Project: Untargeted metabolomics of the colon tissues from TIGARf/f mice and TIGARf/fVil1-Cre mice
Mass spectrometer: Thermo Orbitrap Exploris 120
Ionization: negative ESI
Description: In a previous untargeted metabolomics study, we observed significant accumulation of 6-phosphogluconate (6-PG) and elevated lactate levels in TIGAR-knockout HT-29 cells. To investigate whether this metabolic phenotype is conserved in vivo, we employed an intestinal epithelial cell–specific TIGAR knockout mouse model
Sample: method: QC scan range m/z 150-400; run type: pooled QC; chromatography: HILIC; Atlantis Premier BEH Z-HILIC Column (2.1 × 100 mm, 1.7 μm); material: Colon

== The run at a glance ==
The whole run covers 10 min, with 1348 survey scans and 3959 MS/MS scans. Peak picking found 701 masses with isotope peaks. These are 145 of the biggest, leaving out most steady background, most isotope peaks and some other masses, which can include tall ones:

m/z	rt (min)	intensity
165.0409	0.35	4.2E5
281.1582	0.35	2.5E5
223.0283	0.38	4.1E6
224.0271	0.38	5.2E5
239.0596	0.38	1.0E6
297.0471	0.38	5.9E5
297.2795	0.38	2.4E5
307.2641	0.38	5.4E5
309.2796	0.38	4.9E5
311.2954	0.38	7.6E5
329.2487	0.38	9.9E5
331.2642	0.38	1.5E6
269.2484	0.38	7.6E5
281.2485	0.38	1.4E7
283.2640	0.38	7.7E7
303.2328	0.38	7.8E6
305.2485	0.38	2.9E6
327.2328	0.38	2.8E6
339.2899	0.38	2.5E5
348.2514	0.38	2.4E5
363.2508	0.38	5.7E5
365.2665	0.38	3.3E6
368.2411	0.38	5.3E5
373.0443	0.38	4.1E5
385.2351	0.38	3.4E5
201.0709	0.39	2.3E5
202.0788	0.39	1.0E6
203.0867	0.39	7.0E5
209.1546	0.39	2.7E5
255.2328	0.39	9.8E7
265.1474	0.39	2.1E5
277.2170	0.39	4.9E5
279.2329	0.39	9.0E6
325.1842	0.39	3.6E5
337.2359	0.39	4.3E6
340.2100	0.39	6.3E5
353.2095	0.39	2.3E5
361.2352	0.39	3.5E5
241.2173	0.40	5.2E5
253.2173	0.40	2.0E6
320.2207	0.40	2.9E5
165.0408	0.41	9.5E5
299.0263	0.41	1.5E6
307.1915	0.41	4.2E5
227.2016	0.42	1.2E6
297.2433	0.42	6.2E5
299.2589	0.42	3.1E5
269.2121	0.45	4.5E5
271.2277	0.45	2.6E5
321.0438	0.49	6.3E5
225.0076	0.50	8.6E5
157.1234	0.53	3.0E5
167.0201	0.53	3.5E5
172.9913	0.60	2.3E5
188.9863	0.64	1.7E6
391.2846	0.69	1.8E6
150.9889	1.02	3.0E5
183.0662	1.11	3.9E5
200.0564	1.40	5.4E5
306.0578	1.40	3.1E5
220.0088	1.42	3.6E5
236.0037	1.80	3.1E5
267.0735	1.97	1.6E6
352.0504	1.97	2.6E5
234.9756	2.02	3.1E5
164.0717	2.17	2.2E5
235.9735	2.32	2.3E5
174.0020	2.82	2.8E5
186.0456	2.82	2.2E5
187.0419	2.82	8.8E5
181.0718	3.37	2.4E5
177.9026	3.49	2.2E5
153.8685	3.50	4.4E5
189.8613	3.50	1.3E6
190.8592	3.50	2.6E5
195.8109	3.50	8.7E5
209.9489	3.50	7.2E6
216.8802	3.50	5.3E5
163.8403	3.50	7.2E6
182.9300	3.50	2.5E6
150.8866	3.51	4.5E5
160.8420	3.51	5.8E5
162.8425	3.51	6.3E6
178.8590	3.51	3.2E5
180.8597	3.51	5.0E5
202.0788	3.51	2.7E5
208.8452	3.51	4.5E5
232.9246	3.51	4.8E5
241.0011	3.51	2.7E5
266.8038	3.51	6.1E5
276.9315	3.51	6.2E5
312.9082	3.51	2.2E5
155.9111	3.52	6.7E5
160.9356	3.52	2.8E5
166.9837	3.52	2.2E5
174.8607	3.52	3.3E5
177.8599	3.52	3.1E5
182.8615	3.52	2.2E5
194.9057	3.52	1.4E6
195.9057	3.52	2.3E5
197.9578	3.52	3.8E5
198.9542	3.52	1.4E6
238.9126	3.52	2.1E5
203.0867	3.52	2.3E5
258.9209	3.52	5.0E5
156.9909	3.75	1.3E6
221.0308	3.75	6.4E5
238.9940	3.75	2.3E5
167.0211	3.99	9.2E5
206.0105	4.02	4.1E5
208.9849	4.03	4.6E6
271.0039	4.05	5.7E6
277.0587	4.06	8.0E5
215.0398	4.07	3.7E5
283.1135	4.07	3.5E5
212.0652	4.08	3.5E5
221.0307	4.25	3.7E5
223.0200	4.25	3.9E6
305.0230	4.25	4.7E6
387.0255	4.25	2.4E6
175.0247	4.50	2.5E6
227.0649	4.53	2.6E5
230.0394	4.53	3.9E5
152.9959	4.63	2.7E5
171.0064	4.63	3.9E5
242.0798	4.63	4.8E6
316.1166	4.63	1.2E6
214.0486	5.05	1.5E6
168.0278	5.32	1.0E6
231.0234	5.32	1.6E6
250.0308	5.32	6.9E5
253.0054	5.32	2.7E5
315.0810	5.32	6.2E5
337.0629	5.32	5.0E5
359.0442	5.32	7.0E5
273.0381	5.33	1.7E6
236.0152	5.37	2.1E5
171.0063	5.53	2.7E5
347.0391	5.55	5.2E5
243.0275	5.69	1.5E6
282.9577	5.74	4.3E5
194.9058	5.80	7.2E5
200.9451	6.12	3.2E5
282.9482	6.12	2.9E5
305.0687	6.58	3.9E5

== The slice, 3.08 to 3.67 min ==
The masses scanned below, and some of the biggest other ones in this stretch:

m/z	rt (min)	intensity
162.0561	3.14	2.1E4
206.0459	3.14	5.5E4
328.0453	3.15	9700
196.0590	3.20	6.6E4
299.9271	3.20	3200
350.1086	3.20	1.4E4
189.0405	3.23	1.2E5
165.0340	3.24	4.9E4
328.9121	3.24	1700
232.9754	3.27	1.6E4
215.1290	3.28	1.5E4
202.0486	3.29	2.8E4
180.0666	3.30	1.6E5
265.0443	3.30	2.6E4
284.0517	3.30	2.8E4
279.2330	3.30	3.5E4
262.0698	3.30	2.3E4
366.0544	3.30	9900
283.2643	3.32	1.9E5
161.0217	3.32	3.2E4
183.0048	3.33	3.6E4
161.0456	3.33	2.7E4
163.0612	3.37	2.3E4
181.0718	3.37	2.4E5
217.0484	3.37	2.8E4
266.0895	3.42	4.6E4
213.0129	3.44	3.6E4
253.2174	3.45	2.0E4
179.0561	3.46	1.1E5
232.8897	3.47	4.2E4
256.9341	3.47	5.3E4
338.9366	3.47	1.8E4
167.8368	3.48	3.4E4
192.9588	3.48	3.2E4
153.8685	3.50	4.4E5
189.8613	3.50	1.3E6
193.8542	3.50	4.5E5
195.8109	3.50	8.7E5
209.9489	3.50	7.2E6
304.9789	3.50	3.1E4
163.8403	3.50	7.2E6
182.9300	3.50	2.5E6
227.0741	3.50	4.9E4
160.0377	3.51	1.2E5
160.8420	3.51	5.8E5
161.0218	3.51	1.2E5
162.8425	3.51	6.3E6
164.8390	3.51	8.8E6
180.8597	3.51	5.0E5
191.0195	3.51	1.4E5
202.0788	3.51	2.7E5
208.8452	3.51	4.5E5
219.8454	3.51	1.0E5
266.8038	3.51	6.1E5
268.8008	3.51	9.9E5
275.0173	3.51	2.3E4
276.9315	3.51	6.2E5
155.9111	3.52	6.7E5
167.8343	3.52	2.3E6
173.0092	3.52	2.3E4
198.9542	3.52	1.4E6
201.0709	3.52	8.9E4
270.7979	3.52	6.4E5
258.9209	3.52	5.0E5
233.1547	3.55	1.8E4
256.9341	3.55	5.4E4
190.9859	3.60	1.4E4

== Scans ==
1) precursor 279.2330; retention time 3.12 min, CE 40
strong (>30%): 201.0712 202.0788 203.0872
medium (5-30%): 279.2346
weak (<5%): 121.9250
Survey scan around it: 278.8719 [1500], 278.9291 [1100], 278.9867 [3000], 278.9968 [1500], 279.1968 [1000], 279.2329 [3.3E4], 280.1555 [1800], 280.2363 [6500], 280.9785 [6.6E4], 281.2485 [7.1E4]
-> Best ion formula, uncertain: C18H31O2-. Some main peaks are unassigned, so the spectrum may be mixed.

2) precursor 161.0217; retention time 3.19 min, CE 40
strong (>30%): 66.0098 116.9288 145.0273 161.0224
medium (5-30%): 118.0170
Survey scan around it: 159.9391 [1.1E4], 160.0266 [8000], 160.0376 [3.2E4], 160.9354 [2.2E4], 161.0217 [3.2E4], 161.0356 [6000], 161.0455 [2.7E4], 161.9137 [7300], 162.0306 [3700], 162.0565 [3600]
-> Best ion formula, uncertain: C5HN6O-. This scan alone may not settle the call. The spectrum may be mixed.

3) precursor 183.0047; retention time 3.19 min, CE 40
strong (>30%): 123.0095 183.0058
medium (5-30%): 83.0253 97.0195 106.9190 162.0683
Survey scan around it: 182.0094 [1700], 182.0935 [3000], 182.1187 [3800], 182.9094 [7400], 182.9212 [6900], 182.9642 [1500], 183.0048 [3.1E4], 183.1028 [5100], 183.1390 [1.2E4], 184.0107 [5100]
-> Best ion formula, uncertain: C6H3N2O5-. The spectrum may be mixed.

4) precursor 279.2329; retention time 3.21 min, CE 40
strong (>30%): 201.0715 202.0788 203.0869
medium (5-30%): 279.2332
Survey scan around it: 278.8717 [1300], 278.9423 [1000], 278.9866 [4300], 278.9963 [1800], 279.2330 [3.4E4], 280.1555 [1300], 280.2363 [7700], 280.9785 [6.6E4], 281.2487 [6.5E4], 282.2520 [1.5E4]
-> Best ion formula, uncertain: C18H31O2-. Some main peaks are unassigned, so the spectrum may be mixed.

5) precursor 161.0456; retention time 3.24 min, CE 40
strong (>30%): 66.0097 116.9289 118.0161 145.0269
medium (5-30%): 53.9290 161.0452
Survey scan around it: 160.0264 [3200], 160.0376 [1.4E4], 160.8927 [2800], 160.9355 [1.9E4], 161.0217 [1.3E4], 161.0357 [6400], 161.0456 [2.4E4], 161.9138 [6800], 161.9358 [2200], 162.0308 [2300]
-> Ion formula C6H9O5-; adduct and structure open. This scan alone may not settle the call. Some main peaks are unassigned, so the spectrum may be mixed. The spectrum may be mixed.

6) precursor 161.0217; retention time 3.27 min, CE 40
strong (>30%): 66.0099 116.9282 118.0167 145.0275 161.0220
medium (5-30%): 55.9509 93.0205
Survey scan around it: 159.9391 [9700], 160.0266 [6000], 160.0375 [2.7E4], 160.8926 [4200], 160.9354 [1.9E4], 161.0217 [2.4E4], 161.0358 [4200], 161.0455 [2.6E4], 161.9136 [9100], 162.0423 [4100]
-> Best ion formula, uncertain: C5HN6O-. The spectrum may be mixed.

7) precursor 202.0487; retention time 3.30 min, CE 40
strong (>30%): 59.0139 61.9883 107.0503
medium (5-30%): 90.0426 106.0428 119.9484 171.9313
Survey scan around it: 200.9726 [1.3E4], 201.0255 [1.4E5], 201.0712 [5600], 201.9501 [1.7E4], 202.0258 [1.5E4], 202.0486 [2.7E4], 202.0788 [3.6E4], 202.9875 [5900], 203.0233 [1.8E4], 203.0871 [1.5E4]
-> Best ion formula, uncertain: C9H9NNaO3-. This ion alone may not settle the call. The spectrum may be mixed.
Peak formulas, by exact mass:
- m/z 107.0503 C7H7O- (C2H2NNaO2 lost)
- m/z 106.0428 C7H6O-•
- m/z 59.0139 C2H3O2-

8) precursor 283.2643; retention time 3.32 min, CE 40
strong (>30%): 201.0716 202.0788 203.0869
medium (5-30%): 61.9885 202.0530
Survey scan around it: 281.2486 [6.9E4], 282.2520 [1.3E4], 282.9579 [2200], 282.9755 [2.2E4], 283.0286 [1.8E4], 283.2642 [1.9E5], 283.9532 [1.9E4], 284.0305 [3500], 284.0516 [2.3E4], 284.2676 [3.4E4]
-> Ion formula C18H35O2-; adduct and structure open. Some main peaks are unassigned, so the spectrum may be mixed.

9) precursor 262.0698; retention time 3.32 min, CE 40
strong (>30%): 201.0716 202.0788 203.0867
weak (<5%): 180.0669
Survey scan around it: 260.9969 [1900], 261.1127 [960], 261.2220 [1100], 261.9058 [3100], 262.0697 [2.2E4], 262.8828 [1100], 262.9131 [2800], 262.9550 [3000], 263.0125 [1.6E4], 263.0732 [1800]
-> Ranked ion formulas (unconfirmed): C17H12NS-, score 0.41.

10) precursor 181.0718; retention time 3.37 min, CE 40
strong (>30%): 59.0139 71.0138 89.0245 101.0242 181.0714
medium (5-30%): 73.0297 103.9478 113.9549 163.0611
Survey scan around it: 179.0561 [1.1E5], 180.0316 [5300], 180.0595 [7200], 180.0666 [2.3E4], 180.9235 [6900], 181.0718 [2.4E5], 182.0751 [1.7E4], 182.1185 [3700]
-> Level 3: C6H14O6 | [M-H]- | Mannitol or isomer | OCC(O)C(O)C(O)C(O)CO.
Peak formulas, by exact mass:
- m/z 181.0714 precursor
- m/z 163.0611 C6H11O5- (H2O lost)
- m/z 101.0242 C4H5O3-
- m/z 89.0245 C3H5O3- (C3H8O3 lost)
- m/z 73.0297 C3H5O2-
- m/z 71.0138 C3H3O2-
- m/z 59.0139 C2H3O2-

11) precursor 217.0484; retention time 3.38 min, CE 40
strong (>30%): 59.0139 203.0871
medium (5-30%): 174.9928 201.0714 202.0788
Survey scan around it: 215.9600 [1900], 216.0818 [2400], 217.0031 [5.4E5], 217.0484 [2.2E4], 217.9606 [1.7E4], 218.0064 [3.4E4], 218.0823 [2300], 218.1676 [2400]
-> Elutes with scan 10, and the two masses fit one molecule, C6H14O6, as [M-H]- there and [M+Cl]- here. Tentatively Mannitol, OCC(O)C(O)C(O)C(O)CO or a related isomer (C6H14O6, [M+Cl]-). The spectrum may be mixed.
Possible structures for C6H14O6 [M+Cl]- (probability):
- Mannitol, OCC(O)C(O)C(O)C(O)CO 22%
- none of these 78%
Peak formulas, by exact mass:
- m/z 59.0139 C2H3O2-

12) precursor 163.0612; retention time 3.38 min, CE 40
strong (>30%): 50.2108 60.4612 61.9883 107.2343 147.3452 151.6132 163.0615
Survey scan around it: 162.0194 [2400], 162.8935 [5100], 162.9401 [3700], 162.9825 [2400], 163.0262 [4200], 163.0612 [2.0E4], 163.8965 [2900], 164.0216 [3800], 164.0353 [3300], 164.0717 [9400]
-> Comes out with scan 10, whose fragments include this mass, so it may be a piece broken off in the ion source. Going by this scan only: Ion formula C6H11O5-; adduct and structure open. This ion alone may not settle the call. Some main peaks are unassigned, so the spectrum may be mixed. The spectrum may be mixed.

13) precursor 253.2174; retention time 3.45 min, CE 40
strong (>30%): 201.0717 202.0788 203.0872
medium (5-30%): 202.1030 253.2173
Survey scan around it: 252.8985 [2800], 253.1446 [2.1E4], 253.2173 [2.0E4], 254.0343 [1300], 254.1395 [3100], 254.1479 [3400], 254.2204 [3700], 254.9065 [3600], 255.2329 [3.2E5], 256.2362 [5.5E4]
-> Ion C16H29O2-, likely [M-H]- of C16H30O2; structure open. Some main peaks are unassigned, so the spectrum may be mixed. The spectrum may be mixed.

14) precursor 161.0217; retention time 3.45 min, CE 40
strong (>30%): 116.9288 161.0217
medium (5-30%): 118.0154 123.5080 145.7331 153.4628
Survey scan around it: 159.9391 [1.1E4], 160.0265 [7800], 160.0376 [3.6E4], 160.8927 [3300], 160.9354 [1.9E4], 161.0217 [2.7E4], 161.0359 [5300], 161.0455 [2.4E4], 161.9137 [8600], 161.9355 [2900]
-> Best ion formula, uncertain: C5HN6O-. This scan alone may not settle the call. Some main peaks are unassigned, so the spectrum may be mixed. The spectrum may be mixed.

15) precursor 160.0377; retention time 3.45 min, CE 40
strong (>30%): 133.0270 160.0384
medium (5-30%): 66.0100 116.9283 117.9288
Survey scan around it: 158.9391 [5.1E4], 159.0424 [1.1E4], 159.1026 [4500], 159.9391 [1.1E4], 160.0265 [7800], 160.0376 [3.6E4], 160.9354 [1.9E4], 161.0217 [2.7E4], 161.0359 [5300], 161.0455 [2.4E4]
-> Ion C5H2N7-, likely [M-H]- of C5H3N7; structure open.
Possible structures for C5H3N7 [M-H]- (probability):
- N#CNc1nc(N)nc(C#N)n1 (in silico) 6%
- N#Cc1nc(-n2cnnc2)n[nH]1 (in silico) 5%
- none of these 89%

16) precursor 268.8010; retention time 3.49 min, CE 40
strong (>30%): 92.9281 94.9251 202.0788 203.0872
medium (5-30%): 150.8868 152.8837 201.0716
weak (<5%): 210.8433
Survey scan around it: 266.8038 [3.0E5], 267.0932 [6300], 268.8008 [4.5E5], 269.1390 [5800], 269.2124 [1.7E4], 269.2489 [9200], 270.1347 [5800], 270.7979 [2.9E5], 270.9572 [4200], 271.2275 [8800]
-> Reads as inorganic or metal-containing ion.

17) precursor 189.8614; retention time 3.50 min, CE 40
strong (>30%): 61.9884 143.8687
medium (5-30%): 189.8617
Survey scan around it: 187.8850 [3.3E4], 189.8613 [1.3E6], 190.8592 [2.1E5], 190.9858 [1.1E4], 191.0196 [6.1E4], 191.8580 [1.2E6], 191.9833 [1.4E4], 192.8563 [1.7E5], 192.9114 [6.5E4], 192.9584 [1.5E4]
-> Reads as inorganic or metal-containing ion.

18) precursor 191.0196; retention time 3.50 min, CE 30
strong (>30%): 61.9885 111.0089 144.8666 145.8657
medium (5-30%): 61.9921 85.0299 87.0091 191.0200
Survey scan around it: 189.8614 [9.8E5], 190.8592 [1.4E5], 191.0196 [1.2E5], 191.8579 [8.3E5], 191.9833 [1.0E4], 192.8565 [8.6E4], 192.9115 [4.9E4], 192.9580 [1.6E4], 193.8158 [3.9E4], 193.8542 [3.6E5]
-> Ion formula C6H7O7-; adduct and structure open. Some main peaks are unassigned, so the spectrum may be mixed. The spectrum may be mixed.

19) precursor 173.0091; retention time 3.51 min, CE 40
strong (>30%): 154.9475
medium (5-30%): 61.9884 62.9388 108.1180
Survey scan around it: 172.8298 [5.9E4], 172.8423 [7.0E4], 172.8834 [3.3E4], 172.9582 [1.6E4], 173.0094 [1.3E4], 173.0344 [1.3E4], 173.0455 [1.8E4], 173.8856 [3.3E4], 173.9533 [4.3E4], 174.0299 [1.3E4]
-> Best ion formula, uncertain: C6H5O6-. Some main peaks are unassigned, so the spectrum may be mixed. The spectrum may be mixed.

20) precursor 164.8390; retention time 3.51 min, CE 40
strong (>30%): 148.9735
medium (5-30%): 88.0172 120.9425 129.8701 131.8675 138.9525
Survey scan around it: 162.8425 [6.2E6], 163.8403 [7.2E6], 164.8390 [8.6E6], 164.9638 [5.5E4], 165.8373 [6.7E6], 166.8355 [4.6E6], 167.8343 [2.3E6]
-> Reads as inorganic or metal-containing ion.

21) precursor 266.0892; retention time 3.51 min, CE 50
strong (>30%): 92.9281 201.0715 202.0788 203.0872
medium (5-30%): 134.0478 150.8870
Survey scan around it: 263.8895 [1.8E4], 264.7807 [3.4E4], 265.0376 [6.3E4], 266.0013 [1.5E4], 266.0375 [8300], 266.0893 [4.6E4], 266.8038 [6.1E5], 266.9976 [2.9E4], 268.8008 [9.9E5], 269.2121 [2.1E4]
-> Best ion formula, uncertain: C10H12N5O4-. Some main peaks are unassigned, so the spectrum may be mixed.

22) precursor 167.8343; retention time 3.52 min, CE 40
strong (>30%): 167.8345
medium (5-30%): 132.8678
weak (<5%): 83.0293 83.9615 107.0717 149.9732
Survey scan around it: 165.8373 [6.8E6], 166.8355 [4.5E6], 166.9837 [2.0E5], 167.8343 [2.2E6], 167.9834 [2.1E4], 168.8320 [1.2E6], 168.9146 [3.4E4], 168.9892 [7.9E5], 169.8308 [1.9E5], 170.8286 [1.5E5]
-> Reads as inorganic or metal-containing ion.

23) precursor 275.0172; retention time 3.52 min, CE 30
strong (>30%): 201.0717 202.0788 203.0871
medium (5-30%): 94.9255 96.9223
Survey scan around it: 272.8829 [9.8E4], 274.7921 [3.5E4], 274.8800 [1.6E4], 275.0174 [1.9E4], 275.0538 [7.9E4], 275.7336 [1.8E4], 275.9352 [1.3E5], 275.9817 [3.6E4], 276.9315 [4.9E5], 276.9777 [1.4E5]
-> Ion formula C6H12O10P-; adduct and structure open. Some main peaks are unassigned, so the spectrum may be mixed. The spectrum may be mixed.

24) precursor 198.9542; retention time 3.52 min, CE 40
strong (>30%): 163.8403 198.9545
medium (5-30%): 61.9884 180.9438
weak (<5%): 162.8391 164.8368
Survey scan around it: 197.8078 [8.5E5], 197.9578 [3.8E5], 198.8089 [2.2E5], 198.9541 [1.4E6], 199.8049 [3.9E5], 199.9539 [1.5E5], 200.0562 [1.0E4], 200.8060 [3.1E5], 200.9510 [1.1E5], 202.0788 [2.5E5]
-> Reads as inorganic or metal-containing ion.

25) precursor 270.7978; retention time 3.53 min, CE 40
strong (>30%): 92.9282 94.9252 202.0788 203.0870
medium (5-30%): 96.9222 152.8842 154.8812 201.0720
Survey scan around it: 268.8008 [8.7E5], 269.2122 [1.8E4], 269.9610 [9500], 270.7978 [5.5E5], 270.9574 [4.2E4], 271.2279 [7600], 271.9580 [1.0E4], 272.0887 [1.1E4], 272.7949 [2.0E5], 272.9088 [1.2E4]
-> Reads as inorganic or metal-containing ion.

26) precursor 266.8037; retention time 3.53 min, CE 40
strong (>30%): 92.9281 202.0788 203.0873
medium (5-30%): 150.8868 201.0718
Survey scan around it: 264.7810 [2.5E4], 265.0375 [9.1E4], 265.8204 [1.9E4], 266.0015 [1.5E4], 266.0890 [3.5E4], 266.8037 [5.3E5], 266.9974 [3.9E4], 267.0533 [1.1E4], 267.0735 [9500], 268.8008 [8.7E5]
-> Reads as salt cluster ion (Cl5Na4-).

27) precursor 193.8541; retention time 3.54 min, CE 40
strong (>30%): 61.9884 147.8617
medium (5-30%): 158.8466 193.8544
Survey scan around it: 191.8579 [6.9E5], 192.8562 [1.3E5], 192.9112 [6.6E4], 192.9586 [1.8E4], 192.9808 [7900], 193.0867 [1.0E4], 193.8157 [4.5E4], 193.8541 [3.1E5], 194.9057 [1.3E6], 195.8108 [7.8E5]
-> Reads as inorganic or metal-containing ion.

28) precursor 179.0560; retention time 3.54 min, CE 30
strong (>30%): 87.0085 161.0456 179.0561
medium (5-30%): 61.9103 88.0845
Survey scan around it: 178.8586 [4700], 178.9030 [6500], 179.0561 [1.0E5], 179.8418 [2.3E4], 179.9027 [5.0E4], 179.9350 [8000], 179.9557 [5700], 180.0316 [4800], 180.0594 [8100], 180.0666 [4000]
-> Ion C6H11O6-, likely [M-H]- of C6H12O6; structure open.
Possible structures for C6H12O6 [M-H]- (probability):
- myo-Inositol, OC1C(O)C(O)C(O)C(O)C1O 34%
- 3-deoxy-arabino-hexonic acid, O=C(O)C(O)CC(O)C(O)CO 4%
- none of these 62%
Peak formulas, by exact mass:
- m/z 179.0561 precursor
- m/z 161.0456 C6H9O5- (H2O lost)
- m/z 87.0085 C3H3O3- (C3H8O3 lost)

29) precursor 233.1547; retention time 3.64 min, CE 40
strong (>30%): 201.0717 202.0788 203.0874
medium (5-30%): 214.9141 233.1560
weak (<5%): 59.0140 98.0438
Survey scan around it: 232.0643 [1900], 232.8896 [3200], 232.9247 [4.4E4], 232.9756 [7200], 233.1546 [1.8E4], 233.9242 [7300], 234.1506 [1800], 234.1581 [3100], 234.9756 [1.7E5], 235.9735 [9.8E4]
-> Best ion formula, uncertain: C15H21O2-. Some main peaks are unassigned, so the spectrum may be mixed. The spectrum may be mixed.

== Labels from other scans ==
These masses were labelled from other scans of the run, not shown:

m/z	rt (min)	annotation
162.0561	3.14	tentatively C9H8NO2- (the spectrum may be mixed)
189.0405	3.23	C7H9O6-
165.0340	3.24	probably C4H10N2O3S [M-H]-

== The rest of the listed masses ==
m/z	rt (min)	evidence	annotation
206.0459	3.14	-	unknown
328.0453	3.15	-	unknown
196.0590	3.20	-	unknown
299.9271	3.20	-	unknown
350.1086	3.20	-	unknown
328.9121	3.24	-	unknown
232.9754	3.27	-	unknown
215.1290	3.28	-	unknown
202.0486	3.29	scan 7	tentatively C9H9NNaO3- (the spectrum may be mixed)
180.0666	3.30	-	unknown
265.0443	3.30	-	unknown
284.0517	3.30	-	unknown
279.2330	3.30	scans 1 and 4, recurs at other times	tentatively C18H31O2- (the spectrum may be mixed) (perhaps background, or a peak's tail)
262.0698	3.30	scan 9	unknown
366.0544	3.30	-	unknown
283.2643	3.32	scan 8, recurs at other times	probably C18H35O2- (the spectrum may be mixed) (perhaps background, or a peak's tail)
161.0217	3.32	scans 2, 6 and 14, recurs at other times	tentatively C5HN6O- (the spectrum may be mixed) (perhaps background, or a peak's tail)
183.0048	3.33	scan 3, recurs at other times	tentatively C6H3N2O5- (the spectrum may be mixed) (perhaps background, or a peak's tail)
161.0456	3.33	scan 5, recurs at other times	probably C6H9O5- (the spectrum may be mixed) (perhaps background, or a peak's tail)
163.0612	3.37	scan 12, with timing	C6H11O5-, probably an in-source fragment of the molecule that gives 181.0718 (tentatively Mannitol or an isomer)
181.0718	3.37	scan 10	tentatively Mannitol or an isomer, C6H14O6 [M-H]-
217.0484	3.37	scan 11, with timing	probably [M+Cl]- of the molecule that gives 181.0718 (tentatively Mannitol or an isomer)
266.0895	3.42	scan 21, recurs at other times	tentatively C10H12N5O4- (the spectrum may be mixed) (perhaps background, or a peak's tail)
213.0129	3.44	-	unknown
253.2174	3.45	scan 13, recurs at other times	probably C16H30O2 [M-H]- (the spectrum may be mixed) (perhaps background, or a peak's tail)
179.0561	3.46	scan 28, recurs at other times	probably C6H12O6 [M-H]- (perhaps background, or a peak's tail)
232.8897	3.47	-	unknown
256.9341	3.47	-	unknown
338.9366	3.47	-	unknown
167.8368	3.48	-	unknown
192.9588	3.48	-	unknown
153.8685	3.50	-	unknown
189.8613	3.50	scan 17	probably an inorganic or metal-containing ion
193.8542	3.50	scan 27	probably an inorganic or metal-containing ion
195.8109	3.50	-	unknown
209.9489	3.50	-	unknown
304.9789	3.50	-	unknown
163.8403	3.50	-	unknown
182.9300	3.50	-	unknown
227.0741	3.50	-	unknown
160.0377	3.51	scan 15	probably C5H3N7 [M-H]-
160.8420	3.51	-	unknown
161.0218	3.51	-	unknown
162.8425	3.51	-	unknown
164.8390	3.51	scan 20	probably an inorganic or metal-containing ion
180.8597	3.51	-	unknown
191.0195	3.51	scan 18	probably C6H7O7- (the spectrum may be mixed)
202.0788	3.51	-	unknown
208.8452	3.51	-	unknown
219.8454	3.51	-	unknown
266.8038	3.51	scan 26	probably a salt cluster ion
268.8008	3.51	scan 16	probably an inorganic or metal-containing ion
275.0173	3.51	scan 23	probably C6H12O10P- (the spectrum may be mixed)
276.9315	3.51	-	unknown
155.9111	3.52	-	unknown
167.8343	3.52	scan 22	probably an inorganic or metal-containing ion
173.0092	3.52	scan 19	tentatively C6H5O6- (the spectrum may be mixed)
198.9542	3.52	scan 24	probably an inorganic or metal-containing ion
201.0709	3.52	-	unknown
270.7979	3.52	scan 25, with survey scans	probably an isotope peak of 268.8008
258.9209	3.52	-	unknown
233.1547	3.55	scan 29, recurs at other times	tentatively C15H21O2- (the spectrum may be mixed) (perhaps background, or a peak's tail)
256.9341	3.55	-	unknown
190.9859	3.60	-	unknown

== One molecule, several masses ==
- At 3.37 min, 3 masses probably come from one molecule, tentatively Mannitol or an isomer (C6H14O6): 181.0718 [M-H]-, 217.0484 [M+Cl]- and 163.0612 fragment.